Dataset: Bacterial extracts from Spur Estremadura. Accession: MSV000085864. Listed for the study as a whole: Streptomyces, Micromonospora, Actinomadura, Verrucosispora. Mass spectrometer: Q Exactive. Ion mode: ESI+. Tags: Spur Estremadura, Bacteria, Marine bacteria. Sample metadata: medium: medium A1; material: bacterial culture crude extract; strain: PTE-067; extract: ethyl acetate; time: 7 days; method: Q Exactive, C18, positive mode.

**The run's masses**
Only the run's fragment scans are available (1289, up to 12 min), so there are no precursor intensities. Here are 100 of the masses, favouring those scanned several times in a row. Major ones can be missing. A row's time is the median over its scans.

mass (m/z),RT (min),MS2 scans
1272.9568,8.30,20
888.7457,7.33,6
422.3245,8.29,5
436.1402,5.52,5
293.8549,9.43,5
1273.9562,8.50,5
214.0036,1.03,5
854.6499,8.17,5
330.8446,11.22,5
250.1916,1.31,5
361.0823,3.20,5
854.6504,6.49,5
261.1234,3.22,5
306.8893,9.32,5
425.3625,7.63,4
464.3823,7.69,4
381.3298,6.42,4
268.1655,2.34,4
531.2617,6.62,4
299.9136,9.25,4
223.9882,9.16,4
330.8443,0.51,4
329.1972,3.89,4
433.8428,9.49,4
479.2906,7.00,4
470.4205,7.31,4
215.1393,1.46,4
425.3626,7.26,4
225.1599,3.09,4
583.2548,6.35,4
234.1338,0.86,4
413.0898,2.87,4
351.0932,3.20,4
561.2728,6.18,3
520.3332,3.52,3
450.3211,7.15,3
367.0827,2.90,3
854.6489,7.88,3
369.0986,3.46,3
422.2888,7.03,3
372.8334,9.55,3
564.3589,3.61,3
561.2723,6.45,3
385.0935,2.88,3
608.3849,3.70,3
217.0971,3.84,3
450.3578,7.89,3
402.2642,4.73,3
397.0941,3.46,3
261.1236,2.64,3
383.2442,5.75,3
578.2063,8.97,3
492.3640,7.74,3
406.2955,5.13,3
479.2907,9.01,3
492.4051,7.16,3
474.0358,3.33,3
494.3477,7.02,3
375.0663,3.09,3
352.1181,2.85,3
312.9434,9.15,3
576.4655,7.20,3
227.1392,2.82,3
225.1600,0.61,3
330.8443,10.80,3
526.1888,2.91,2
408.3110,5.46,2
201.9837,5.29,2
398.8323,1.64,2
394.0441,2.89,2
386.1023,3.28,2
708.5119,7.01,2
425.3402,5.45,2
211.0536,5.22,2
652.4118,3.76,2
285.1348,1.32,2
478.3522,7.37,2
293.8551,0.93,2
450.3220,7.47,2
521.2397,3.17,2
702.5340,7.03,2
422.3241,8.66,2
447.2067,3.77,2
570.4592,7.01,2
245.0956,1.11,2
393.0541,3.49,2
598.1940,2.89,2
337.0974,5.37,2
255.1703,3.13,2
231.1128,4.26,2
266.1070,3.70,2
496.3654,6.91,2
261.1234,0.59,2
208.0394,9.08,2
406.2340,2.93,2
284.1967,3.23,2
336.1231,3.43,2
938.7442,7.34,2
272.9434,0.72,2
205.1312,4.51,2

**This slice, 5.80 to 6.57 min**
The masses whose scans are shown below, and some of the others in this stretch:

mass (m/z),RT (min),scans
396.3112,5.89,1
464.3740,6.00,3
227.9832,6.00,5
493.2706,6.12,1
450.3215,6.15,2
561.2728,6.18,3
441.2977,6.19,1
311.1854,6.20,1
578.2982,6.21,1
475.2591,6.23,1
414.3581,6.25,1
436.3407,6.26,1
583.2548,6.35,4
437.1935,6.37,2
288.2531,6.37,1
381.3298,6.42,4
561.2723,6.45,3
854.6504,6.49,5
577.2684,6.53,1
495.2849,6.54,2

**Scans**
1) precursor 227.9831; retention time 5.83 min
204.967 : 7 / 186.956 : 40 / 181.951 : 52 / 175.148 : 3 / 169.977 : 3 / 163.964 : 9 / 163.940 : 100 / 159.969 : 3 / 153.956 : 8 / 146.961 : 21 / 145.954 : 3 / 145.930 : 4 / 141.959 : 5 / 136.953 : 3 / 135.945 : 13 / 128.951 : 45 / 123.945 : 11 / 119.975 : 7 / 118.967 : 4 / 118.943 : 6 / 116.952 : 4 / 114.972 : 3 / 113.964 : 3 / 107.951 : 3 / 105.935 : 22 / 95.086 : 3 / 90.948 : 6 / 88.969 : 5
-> Reads as inorganic or metal-containing ion. Estimated probability 0.80.

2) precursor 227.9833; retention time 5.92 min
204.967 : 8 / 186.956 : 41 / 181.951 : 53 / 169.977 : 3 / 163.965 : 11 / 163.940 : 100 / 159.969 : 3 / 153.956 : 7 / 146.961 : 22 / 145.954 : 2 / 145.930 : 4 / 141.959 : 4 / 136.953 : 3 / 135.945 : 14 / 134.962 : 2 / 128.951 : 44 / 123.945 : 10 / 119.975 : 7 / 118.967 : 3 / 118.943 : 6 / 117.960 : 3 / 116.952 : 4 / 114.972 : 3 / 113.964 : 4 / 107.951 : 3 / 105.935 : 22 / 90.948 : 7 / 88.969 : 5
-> Reads as inorganic or metal-containing ion. Estimated probability 0.80.

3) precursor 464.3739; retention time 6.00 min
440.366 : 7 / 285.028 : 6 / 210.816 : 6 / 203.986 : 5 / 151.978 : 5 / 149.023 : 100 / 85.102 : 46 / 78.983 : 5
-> C28H50NO4+; most likely C28H46O4 as [M+NH4]+. No structure assigned. Estimated probability 0.71. Class: Benzene and substituted derivatives.
Annotated peaks: 85.102: C6H13+ | 149.023: C8H5O3+

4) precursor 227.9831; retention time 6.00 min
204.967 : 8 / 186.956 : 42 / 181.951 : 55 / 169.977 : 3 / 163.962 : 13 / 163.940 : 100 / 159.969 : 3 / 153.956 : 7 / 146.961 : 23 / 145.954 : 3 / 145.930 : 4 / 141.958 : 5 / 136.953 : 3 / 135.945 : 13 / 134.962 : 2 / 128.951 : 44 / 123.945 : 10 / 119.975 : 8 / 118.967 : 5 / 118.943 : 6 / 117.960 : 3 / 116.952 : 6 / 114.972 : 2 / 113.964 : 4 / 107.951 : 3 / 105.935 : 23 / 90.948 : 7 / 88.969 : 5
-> Reads as inorganic or metal-containing ion. Estimated probability 0.80.

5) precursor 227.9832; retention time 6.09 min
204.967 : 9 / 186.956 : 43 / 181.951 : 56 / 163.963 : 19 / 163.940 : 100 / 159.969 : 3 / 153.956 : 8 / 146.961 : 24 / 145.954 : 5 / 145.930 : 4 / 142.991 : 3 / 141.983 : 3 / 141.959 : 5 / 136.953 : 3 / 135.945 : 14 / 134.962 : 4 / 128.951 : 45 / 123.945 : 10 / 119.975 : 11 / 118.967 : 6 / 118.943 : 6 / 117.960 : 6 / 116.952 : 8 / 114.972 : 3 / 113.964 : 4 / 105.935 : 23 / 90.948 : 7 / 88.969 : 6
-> Reads as inorganic or metal-containing ion. Estimated probability 0.80.

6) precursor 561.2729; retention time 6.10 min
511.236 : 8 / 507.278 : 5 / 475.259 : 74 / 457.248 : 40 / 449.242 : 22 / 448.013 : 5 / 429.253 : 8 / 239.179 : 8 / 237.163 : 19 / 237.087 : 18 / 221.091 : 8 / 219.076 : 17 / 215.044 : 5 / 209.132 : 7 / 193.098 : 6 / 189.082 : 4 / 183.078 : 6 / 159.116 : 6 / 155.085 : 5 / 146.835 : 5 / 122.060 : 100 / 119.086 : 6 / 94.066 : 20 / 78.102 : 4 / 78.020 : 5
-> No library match. No confident formula. Fragments with one fitting formula: 122.060 C7H8NO+, 119.086 C9H11+, 94.066 C6H8N+.

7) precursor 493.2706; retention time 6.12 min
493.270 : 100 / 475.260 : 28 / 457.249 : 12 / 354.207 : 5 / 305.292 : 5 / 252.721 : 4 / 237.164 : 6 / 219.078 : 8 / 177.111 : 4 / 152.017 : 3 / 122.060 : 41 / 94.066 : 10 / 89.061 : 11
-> Tentative composition C29H37N2O5+. Estimated probability 0.77.
Annotated peaks: 94.066: C6H8N+ | 122.060: C7H8NO+ | 219.078: C11H11N2O3+ | 237.164: C18H21+ | 354.207: C22H28NO3+ | 457.249: C29H33N2O3+ loss of 2 H2O | 475.260: C29H35N2O4+ loss of H2O | 493.270: C29H37N2O5+ (precursor)
Ranked candidates: Maltophilin, CCC1CC2CC3C4CC=CC(=O)NCCC(O)C5NC(=O)C(=C(O)C=CC4CC(=O)C3C2C1C)C5=O as [M+H-H2O]+ 0.29 | Clifednamide A, CC(=O)C1C(C)CC2C1C=CC1C3CC=CC(=O)NCCCC4NC(=O)C(=C(O)C=CC3CC12)C4=O as [M+H]+ 0.07 | C=CC1CC2CC3C4CC=CC(=O)NCCCC5NC(=O)C(=C(O)C=CC4CC(=O)C3C2C1C)C5=O as [M+H]+ 0.06 | other 0.58

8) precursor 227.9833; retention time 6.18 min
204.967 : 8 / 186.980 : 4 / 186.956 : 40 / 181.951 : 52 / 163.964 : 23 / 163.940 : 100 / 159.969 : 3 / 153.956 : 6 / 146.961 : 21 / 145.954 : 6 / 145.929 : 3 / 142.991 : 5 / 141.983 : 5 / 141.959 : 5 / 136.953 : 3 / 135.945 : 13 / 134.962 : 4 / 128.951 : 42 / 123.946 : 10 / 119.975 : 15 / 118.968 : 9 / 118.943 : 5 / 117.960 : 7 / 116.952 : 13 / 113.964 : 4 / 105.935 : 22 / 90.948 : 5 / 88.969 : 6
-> Reads as inorganic or metal-containing ion. Estimated probability 0.80.

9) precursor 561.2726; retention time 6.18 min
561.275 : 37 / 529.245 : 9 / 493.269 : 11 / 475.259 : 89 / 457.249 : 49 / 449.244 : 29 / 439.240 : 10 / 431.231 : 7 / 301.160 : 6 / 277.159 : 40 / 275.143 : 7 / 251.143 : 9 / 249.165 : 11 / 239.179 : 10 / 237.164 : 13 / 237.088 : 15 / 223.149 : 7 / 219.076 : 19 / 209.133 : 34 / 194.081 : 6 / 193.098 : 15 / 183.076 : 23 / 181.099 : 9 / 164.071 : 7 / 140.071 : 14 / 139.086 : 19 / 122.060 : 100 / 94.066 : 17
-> C30H42ClN2O6+; most likely C30H41ClN2O6 as [M+H]+. No structure assigned. This ion alone may not settle the call. Estimated probability 0.84.
Annotated peaks: 94.066: C6H8N+ | 122.060: C7H8NO+ | 139.086: C7H11N2O+ | 140.071: C7H10NO2+ | 164.071: C9H10NO2+ | 181.099: C8H18ClO2+ | 183.076: C8H11N2O3+ | 194.081: C10H12NO3+ | 209.133: C16H17+ | 219.076: C11H11N2O3+ | 223.149: C17H19+ | 237.088: C11H13N2O4+ | 237.164: C18H21+ | 239.179: C18H23+ | 249.165: C19H21+ | 251.143: C18H19O+ | 275.143: C20H19O+ | 277.159: C20H21O+ | 431.231: C21H36ClN2O5+ | 493.269: C29H37N2O5+ | 529.245: C29H38ClN2O5+ loss of CH4O | 561.275: C30H42ClN2O6+ (precursor)

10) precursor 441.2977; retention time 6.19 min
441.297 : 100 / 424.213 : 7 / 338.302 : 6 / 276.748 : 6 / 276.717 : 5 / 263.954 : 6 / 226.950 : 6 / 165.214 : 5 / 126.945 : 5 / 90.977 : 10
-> Tentative composition C26H42NaO4+. This scan alone may not settle the call.

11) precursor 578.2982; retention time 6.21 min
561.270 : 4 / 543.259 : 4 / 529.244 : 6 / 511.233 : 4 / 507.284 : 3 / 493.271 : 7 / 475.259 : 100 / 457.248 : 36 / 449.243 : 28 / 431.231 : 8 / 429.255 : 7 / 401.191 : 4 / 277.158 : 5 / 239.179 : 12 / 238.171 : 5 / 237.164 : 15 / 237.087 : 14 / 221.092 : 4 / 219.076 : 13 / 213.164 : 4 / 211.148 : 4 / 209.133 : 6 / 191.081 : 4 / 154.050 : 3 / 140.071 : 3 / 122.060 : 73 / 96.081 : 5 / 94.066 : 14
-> Appears at about the same time as scan 9, and together they fit one molecule, C30H41ClN2O6, as [M+H]+ there and [M+NH4]+ here. So this ion is probably C30H45ClN3O6+.
Annotated peaks: 94.066: C6H8N+ | 96.081: C6H10N+ | 122.060: C7H8NO+ | 209.133: C16H17+ | 219.076: C11H11N2O3+ | 221.092: C11H13N2O3+ | 237.087: C11H13N2O4+ | 237.164: C18H21+ | 239.179: C18H23+ | 277.158: C20H21O+ | 431.231: C21H36ClN2O5+ | 457.248: C23H38ClN2O5+ | 475.259: C23H40ClN2O6+

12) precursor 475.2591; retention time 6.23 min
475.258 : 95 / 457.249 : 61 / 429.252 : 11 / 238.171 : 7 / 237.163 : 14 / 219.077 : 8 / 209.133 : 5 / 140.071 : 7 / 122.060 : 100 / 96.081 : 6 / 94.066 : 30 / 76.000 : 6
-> Tentative composition C29H35N2O4+. Estimated probability 0.85.
Annotated peaks: 94.066: C6H8N+ | 96.081: C6H10N+ | 122.060: C7H8NO+ | 140.071: C7H10NO2+ | 209.133: C16H17+ | 219.077: C11H11N2O3+ | 237.163: C18H21+ | 457.249: C29H33N2O3+ loss of H2O | 475.258: C29H35N2O4+ (precursor)
Ranked candidates for C29H34N2O4 [M+H]+: COC12CC(C1C(C)(O)c1ccccn1)C1C3Cc4ccc(O)c5c4C1(CCN3CC1CC1)C2O5 0.42 | COC12CC(C1C(C)(O)c1ccncc1)C1C3Cc4ccc(O)c5c4C1(CCN3CC1CC1)C2O5 0.05 | CCCCCC(CC(=O)Nc1cc(C(=O)OC)ccc1-c1ccc(C)cc1)c1cccnc1OC 0.03 | other 0.50

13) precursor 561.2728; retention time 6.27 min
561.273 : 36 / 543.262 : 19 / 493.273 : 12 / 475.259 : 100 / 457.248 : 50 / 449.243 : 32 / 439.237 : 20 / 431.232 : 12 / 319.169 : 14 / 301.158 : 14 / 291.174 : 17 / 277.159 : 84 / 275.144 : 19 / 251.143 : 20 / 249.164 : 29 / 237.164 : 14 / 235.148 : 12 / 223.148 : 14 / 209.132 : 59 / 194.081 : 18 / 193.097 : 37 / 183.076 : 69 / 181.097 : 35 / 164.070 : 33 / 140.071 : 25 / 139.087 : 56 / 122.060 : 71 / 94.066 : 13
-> C30H42ClN2O6+; most likely C30H41ClN2O6 as [M+H]+. No structure assigned. This ion alone may not settle the call. Estimated probability 0.84.
Annotated peaks: 94.066: C6H8N+ | 122.060: C7H8NO+ | 139.087: C7H11N2O+ | 140.071: C7H10NO2+ | 164.070: C9H10NO2+ | 181.097: C9H13N2O2+ | 183.076: C8H11N2O3+ | 193.097: C10H13N2O2+ | 194.081: C10H12NO3+ | 209.132: C16H17+ | 223.148: C17H19+ | 235.148: C18H19+ | 237.164: C18H21+ | 249.164: C19H21+ | 251.143: C18H19O+ | 275.144: C20H19O+ | 277.159: C20H21O+ | 291.174: C21H23O+ | 301.158: C22H21O+ | 493.273: C28H42ClO5+ loss of C2N2O | 543.262: C30H40ClN2O5+ loss of H2O | 561.273: C30H42ClN2O6+ (precursor)

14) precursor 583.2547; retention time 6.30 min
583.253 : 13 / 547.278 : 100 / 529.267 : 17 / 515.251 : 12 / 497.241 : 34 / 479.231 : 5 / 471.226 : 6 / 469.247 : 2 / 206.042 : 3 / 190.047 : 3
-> C30H41ClN2NaO6+; most likely C30H41ClN2O6 as [M+Na]+. No structure assigned. Estimated probability 0.90. Class: Prenol lipids.
Annotated peaks: 547.278: C30H40N2NaO6+ loss of HCl | 583.253: C30H41ClN2NaO6+ (precursor)
Ranked candidates for C30H41ClN2O6 [M+Na]+: COC(C)C1C(C)CC2C3CC4C=CC(O)=C5C(=O)NC(CCCNC(=O)C=CCC4C3C(O)C(Cl)C21)C5=O (in silico) 0.14 | other 0.86

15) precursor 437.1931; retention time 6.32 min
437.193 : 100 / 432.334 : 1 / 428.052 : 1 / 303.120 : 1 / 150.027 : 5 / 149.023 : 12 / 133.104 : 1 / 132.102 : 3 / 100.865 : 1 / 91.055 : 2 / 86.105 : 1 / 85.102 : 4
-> Tentative composition C21H29N2O8+. This scan alone may not settle the call. Estimated probability 0.52.
Annotated peaks: 85.102: C6H13+ | 91.055: C7H7+ | 132.102: C6H14NO2+ | 149.023: C8H5O3+ | 303.120: C12H19N2O7+ | 437.193: C21H29N2O8+ (precursor)
Ranked candidates for C21H28N2O8 [M+H]+: Deisovalerylblastmycin, CCCCC1C(=O)OC(C)C(NC(=O)c2cccc(NC=O)c2O)C(=O)OC(C)C1O 0.22 | other 0.78

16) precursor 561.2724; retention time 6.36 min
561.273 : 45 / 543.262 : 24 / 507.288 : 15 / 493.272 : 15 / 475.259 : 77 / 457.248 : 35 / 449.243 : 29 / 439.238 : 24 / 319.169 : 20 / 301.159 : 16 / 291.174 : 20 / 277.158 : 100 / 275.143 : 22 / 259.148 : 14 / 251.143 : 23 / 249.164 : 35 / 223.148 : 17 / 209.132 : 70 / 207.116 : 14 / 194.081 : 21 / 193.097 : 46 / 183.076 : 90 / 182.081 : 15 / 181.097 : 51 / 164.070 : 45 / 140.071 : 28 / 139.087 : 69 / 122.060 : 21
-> C30H42ClN2O6+; most likely C30H41ClN2O6 as [M+H]+. No structure assigned. This ion alone may not settle the call. Estimated probability 0.84.
Annotated peaks: 122.060: C7H8NO+ | 139.087: C7H11N2O+ | 140.071: C7H10NO2+ | 164.070: C9H10NO2+ | 181.097: C9H13N2O2+ | 182.081: C9H12NO3+ | 183.076: C8H11N2O3+ | 193.097: C10H13N2O2+ | 194.081: C10H12NO3+ | 207.116: C16H15+ | 209.132: C16H17+ | 223.148: C17H19+ | 249.164: C19H21+ | 251.143: C18H19O+ | 259.148: C20H19+ | 275.143: C20H19O+ | 277.158: C20H21O+ | 291.174: C21H23O+ | 301.159: C22H21O+ | 319.169: C22H23O2+ | 507.288: C30H39N2O5+ | 543.262: C30H40ClN2O5+ loss of H2O | 561.273: C30H42ClN2O6+ (precursor)

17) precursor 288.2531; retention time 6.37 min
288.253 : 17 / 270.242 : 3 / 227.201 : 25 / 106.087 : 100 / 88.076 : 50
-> Lauryl diethanolamide, CCCCCCCCCCCC(=O)N(CCO)CCO or a close isomer (C16H33NO3, [M+H]+). Estimated probability 0.99. Class: Fatty Acyls.
Annotated peaks: 88.076: C4H10NO+ | 106.087: C4H12NO2+ | 227.201: C14H27O2+ loss of C2H7NO | 288.253: C16H34NO3+ (precursor)
Ranked candidates for C16H33NO3 [M+H]+: Lauryl diethanolamide, CCCCCCCCCCCC(=O)N(CCO)CCO 0.16 | other 0.84

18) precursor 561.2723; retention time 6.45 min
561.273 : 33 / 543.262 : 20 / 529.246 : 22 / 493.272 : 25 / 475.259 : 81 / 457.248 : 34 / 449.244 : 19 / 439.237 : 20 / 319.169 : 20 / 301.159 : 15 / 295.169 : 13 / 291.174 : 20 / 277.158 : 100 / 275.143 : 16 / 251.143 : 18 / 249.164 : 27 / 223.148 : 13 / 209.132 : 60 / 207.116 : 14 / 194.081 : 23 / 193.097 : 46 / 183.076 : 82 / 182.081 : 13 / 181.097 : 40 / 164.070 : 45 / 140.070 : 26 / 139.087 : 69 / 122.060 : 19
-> C30H42ClN2O6+; most likely C30H41ClN2O6 as [M+H]+. No structure assigned. This ion alone may not settle the call. Estimated probability 0.84.
Annotated peaks: 122.060: C7H8NO+ | 139.087: C7H11N2O+ | 140.070: C7H10NO2+ | 164.070: C9H10NO2+ | 181.097: C9H13N2O2+ | 182.081: C9H12NO3+ | 183.076: C8H11N2O3+ | 193.097: C10H13N2O2+ | 194.081: C10H12NO3+ | 207.116: C16H15+ | 209.132: C16H17+ | 223.148: C17H19+ | 249.164: C19H21+ | 251.143: C18H19O+ | 275.143: C20H19O+ | 277.158: C20H21O+ | 291.174: C21H23O+ | 295.169: C20H23O2+ | 301.159: C22H21O+ | 319.169: C22H23O2+ | 529.246: C29H38ClN2O5+ loss of CH4O | 543.262: C30H40ClN2O5+ loss of H2O | 561.273: C30H42ClN2O6+ (precursor)

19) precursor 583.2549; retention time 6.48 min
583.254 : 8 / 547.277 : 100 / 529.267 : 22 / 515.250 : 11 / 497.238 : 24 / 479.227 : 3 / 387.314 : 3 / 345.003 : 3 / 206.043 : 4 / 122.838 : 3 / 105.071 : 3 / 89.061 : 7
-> C30H41ClN2NaO6+; most likely C30H41ClN2O6 as [M+Na]+. No structure assigned. Estimated probability 0.90. Class: Prenol lipids.
Annotated peaks: 206.043: C8H9NNaO4+ | 547.277: C30H40N2NaO6+ loss of HCl | 583.254: C30H41ClN2NaO6+ (precursor)
Ranked candidates for C30H41ClN2O6 [M+Na]+: COC(C)C1C(C)CC2C3CC4C=CC(O)=C5C(=O)NC(CCCNC(=O)C=CCC4C3C(O)C(Cl)C21)C5=O (in silico) 0.14 | other 0.86

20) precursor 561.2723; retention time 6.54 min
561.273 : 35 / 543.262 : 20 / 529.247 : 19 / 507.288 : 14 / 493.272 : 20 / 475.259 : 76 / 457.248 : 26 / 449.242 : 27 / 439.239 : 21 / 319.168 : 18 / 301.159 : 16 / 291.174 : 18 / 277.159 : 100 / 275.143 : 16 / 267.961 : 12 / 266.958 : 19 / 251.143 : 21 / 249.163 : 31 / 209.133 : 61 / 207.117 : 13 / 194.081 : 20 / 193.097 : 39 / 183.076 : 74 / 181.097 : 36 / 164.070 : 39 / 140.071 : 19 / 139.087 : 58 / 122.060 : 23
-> C30H42ClN2O6+; most likely C30H41ClN2O6 as [M+H]+. No structure assigned. This ion alone may not settle the call. Estimated probability 0.83.
Annotated peaks: 122.060: C7H8NO+ | 139.087: C7H11N2O+ | 140.071: C7H10NO2+ | 164.070: C9H10NO2+ | 181.097: C9H13N2O2+ | 183.076: C8H11N2O3+ | 193.097: C10H13N2O2+ | 194.081: C10H12NO3+ | 207.117: C16H15+ | 209.133: C16H17+ | 249.163: C19H21+ | 251.143: C18H19O+ | 275.143: C20H19O+ | 277.159: C20H21O+ | 291.174: C21H23O+ | 301.159: C22H21O+ | 493.272: C28H42ClO5+ loss of C2N2O | 529.247: C29H38ClN2O5+ loss of CH4O | 543.262: C30H40ClN2O5+ loss of H2O | 561.273: C30H42ClN2O6+ (precursor)

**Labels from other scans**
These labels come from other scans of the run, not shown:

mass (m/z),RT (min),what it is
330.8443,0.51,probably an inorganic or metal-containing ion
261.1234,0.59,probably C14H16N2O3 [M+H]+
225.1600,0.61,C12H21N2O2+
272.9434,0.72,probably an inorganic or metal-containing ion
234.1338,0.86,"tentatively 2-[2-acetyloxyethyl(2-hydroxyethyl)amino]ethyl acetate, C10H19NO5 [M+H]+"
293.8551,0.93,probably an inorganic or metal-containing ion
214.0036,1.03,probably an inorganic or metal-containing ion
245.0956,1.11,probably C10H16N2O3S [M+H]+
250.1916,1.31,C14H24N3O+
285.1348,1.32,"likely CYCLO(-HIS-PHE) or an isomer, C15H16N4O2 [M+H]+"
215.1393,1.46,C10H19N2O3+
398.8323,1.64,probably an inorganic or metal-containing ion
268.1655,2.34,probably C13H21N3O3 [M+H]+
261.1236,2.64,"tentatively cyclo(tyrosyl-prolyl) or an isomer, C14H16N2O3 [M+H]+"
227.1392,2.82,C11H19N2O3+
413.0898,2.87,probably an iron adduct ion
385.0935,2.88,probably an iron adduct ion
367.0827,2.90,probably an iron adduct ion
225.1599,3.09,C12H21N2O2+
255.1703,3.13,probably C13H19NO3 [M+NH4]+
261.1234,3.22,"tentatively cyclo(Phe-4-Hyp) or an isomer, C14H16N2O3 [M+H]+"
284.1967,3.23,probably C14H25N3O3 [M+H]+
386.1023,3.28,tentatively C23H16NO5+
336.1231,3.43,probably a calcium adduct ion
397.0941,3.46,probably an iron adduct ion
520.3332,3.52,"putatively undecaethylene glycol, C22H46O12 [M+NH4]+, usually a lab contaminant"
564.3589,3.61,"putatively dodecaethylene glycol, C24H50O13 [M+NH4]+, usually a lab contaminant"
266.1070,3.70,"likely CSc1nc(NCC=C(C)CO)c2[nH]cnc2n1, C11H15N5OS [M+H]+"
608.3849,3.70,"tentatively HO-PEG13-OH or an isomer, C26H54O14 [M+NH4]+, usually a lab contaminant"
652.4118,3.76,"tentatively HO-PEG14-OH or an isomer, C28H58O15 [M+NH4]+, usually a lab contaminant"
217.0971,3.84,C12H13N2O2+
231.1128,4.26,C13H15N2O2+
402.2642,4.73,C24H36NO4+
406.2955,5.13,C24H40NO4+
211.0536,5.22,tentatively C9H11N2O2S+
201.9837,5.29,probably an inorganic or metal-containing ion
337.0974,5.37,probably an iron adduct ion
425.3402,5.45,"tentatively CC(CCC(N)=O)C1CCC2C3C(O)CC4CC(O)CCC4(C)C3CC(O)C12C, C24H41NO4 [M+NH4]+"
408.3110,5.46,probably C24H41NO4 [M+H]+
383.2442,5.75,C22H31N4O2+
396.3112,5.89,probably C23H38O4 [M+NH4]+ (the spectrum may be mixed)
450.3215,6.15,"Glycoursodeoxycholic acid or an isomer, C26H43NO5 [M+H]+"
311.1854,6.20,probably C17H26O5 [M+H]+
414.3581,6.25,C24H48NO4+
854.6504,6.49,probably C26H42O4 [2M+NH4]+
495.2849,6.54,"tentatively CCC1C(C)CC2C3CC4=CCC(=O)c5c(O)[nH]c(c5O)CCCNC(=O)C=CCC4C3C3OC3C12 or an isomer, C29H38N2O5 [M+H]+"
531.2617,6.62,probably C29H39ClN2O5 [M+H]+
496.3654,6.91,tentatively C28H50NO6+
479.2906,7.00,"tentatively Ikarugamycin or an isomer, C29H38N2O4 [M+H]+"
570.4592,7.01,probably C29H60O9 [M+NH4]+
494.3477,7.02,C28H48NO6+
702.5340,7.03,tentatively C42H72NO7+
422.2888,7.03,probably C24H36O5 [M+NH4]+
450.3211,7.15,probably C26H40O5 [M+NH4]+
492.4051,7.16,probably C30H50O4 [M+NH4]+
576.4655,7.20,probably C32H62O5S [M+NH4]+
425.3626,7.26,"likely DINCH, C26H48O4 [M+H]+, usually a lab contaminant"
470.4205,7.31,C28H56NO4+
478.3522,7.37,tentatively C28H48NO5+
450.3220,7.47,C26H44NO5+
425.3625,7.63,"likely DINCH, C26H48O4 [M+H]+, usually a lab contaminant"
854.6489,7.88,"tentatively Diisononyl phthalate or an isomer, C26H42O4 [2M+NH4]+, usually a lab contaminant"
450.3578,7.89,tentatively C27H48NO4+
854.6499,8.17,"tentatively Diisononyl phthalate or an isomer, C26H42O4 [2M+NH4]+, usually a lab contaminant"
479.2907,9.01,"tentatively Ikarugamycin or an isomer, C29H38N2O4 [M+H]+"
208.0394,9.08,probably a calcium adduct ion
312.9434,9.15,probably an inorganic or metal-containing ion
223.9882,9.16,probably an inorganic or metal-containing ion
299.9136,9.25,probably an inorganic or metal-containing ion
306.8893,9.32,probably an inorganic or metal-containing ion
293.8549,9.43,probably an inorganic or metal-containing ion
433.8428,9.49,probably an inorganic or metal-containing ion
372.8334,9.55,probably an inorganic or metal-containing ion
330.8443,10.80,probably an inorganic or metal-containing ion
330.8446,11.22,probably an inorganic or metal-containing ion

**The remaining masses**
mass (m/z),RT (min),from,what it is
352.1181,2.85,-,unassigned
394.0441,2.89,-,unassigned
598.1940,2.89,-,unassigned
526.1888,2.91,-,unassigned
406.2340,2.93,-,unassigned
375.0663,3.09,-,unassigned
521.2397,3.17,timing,probably [2M+H]+ of the molecule that gives 261.1234 (tentatively cyclo(Phe-4-Hyp) or an isomer)
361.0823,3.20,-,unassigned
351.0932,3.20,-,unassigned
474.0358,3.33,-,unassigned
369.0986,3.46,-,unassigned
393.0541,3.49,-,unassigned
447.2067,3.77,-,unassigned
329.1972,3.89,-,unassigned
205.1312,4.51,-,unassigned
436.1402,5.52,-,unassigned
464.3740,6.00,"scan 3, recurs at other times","probably C28H46O4 [M+NH4]+ (perhaps background, or a peak's tail)"
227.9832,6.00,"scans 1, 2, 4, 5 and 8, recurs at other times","probably an inorganic or metal-containing ion (perhaps background, or a peak's tail)"
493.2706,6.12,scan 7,tentatively C29H37N2O5+
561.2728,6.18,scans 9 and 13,probably C30H41ClN2O6 [M+H]+
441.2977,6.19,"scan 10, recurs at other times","tentatively C26H42NaO4+ (perhaps background, or a peak's tail)"
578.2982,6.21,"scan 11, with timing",probably [M+NH4]+ of the molecule that gives 561.2728 (C30H41ClN2O6)
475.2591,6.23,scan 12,tentatively C29H35N2O4+
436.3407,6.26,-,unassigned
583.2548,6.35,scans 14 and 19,probably C30H41ClN2O6 [M+Na]+
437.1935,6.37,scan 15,tentatively C21H29N2O8+
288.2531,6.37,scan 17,"Lauryl diethanolamide or an isomer, C16H33NO3 [M+H]+, usually a lab contaminant"
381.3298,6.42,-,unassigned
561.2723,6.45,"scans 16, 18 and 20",probably C30H41ClN2O6 [M+H]+
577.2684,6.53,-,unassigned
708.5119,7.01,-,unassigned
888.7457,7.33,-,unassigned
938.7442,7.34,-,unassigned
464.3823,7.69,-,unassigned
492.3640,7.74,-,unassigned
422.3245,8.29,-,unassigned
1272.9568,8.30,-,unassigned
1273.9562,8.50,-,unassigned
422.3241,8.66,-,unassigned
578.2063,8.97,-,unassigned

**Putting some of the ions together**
- At 3.22 min, 2 masses probably come from one molecule, tentatively cyclo(Phe-4-Hyp) or an isomer (C14H16N2O3): 261.1234 [M+H]+ and 521.2397 [2M+H]+.
- At 6.18 min, 2 masses probably come from one molecule, C30H41ClN2O6: 561.2728 [M+H]+ and 578.2982 [M+NH4]+.